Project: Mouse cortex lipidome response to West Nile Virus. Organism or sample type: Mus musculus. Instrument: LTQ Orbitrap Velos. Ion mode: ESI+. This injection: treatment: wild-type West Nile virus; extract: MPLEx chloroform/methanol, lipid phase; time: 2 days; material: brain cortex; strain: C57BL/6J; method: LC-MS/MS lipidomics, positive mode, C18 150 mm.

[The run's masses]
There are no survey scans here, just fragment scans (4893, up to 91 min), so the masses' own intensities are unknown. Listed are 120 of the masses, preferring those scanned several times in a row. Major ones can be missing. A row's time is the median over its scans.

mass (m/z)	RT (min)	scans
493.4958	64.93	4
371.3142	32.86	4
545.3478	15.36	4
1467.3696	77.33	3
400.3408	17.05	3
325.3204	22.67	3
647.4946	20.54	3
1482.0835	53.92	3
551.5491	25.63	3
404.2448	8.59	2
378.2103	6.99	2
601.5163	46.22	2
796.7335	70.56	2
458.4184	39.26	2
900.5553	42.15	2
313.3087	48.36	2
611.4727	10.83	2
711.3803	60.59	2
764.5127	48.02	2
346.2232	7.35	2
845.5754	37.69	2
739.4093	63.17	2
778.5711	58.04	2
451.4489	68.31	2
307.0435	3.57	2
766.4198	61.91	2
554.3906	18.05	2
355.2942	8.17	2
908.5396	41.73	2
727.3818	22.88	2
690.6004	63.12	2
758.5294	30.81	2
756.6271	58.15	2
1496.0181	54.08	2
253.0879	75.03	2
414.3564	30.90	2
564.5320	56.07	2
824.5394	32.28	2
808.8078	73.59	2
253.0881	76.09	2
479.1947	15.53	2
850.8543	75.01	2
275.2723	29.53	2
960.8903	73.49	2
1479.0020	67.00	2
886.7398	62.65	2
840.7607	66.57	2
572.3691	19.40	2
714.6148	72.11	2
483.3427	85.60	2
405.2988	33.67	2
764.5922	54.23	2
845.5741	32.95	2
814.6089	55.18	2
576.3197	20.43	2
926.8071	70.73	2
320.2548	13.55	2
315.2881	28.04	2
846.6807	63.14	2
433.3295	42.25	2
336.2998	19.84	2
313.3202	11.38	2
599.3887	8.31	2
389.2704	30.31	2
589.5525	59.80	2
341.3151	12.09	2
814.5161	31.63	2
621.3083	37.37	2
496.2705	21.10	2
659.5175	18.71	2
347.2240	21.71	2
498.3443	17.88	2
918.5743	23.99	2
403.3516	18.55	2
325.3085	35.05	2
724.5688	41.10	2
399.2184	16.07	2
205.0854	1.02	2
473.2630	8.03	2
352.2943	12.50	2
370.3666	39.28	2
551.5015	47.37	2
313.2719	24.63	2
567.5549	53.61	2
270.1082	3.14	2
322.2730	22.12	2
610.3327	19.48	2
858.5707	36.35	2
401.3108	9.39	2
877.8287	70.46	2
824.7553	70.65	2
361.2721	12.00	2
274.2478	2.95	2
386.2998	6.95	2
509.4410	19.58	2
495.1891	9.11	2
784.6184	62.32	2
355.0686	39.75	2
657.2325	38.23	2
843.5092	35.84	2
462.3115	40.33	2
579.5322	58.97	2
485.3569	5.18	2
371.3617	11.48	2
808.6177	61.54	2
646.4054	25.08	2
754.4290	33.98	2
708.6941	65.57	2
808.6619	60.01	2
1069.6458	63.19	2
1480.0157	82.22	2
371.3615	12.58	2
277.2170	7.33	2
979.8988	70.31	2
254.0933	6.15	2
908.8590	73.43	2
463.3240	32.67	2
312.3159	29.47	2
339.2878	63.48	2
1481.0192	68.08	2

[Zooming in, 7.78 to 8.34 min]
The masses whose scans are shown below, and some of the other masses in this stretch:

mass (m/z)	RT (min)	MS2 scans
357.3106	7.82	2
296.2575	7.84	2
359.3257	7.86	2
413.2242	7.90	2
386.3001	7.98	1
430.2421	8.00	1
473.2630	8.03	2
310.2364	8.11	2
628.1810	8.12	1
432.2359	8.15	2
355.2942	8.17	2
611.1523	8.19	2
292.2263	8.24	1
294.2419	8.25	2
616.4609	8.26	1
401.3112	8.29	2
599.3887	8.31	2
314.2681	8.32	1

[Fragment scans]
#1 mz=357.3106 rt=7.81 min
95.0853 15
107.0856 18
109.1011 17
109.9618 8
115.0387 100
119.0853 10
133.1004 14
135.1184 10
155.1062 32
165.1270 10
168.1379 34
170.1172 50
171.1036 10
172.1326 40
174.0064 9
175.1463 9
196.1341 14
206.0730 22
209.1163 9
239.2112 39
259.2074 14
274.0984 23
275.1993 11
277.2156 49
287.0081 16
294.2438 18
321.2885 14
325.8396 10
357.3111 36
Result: Fragments with one fitting formula: 170.1172 C9H16NO2+, 168.1379 C10H18NO+, 133.1004 C10H13+, 119.0853 C9H11+, 115.0387 C5H7O3+, 109.1011 C8H13+, 107.0856 C8H11+, 95.0853 C7H11+. Ranked ion formulas (unconfirmed): C20H41N2O3+, score 0.10.

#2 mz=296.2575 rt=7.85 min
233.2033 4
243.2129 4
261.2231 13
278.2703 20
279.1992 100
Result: The ion is C18H34NO2+. This scan alone may not settle the call. Some main peaks are unassigned, so the spectrum may be mixed.

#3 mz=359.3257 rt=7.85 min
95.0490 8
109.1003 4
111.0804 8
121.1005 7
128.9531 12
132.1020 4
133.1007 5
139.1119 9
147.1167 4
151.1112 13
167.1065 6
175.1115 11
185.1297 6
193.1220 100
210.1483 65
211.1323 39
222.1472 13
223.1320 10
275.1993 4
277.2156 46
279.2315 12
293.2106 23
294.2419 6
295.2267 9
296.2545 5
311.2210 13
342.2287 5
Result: Fragments with one fitting formula: 139.1119 C9H15O+, 121.1005 C9H13+, 111.0804 C7H11O+, 95.0490 C6H7O+.

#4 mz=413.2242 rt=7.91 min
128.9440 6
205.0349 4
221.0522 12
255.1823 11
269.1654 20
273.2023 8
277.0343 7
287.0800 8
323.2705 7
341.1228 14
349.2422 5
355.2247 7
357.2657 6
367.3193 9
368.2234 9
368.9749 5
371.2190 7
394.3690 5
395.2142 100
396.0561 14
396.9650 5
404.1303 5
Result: Neutral losses: H2O to 395.2142.

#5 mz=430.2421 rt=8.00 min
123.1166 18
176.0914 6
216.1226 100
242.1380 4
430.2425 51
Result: [M+H]+ of C21H35NO8; best candidate, uncertain: COC(=O)CCC(=O)OCCN1C(C)(C)CC(OC(=O)CCC(=O)OC)CC1(C)C. Confidence 0.69. Class: Carboxylic acids and derivatives.
Peaks: 123.1166: C9H15+ | 176.0914: C7H14NO4+ | 216.1226: C10H18NO4+ | 242.1380: C12H20NO4+ | 430.2425: C21H36NO8+ precursor
Ranked candidates for C21H35NO8 [M+H]+: COC(=O)CCC(=O)OCCN1C(C)(C)CC(OC(=O)CCC(=O)OC)CC1(C)C, p=69% | CC1(C)CC(OC(=O)CCCC(=O)O)CC(C)(C)N1CCOC(=O)CCCC(=O)O (in silico), p=3% | none of these, p=28%

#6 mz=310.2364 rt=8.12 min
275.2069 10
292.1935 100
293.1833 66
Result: The ion is C18H32NO3+. This scan alone may not settle the call. Some main peaks are unassigned, so the spectrum may be mixed.

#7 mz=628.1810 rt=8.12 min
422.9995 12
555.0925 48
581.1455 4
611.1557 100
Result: Neutral losses: NH3 to 611.1557. Ranked ion formulas (unconfirmed): C25H35NNaO16+, score 0.30; C20H39NO19P+, score 0.10.

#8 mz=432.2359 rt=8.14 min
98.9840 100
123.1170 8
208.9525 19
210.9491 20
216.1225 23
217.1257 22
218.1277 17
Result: Best ion formula, uncertain: C24H34NO6+. This scan alone may not settle the call. Some main peaks are unassigned, so the spectrum may be mixed.

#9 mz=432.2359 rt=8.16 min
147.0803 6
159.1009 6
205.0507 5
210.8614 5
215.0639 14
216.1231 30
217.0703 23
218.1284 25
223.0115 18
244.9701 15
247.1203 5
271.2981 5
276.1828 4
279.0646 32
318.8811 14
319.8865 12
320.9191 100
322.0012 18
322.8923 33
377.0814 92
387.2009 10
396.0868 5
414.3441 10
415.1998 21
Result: Best ion formula, uncertain: C24H34NO6+. This scan alone may not settle the call. Some main peaks are unassigned, so the spectrum may be mixed.

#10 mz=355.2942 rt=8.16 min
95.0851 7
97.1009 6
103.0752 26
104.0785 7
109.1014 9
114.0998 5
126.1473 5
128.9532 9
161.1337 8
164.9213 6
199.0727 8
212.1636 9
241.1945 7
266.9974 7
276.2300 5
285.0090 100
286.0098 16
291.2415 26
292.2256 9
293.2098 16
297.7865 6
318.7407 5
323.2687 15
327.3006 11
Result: Likely siloxane background ion. Confidence 0.95.

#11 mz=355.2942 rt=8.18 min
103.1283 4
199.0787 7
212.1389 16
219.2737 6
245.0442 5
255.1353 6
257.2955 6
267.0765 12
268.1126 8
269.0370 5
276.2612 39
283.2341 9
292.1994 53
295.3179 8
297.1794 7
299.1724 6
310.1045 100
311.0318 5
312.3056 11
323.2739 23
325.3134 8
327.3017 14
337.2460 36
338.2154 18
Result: Best ion formula, uncertain: C20H39N2O3+. This scan alone may not settle the call. Some main peaks are unassigned, so the spectrum may be mixed.

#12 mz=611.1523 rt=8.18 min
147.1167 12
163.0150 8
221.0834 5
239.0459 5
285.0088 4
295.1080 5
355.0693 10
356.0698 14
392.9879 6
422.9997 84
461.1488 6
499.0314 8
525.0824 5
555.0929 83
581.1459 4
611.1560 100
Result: Neutral losses: C4H8 to 555.0929. Fragments with one fitting formula: 147.1167 C11H15+.

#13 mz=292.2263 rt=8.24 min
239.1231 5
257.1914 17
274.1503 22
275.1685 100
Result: The ion is C18H30NO2+. This scan alone may not settle the call. Some main peaks are unassigned, so the spectrum may be mixed.

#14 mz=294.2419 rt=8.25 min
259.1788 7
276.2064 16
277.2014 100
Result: The ion is C18H32NO2+. This scan alone may not settle the call.

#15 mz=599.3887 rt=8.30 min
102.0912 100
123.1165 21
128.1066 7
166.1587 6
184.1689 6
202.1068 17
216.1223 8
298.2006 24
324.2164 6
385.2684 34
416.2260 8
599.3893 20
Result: Fragments with one fitting formula: 166.1587 C11H20N+, 123.1165 C9H15+, 102.0912 C5H12NO+. Ranked ion formulas (unconfirmed): C31H55N2O9+, score 0.24.

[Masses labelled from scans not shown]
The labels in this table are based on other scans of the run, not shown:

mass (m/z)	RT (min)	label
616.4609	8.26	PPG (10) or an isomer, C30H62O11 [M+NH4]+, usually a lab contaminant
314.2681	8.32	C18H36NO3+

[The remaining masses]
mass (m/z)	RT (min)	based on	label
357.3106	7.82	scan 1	unlabelled
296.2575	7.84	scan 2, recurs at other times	probably C18H34NO2+ (the spectrum may be mixed) (perhaps background, or a peak's tail)
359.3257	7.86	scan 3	unlabelled
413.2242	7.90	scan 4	unlabelled
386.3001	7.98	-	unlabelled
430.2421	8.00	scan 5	tentatively COC(=O)CCC(=O)OCCN1C(C)(C)CC(OC(=O)CCC(=O)OC)CC1(C)C, C21H35NO8 [M+H]+, usually a lab contaminant
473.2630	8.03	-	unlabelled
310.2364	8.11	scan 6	probably C18H32NO3+ (the spectrum may be mixed)
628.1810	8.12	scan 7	unlabelled
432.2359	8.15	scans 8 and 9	tentatively C24H34NO6+ (the spectrum may be mixed)
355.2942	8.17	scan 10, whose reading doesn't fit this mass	unlabelled
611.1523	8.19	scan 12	unlabelled
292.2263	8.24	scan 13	probably C18H30NO2+ (the spectrum may be mixed)
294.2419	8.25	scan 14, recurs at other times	probably C18H32NO2+ (perhaps background, or a peak's tail)
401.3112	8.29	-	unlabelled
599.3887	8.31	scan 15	unlabelled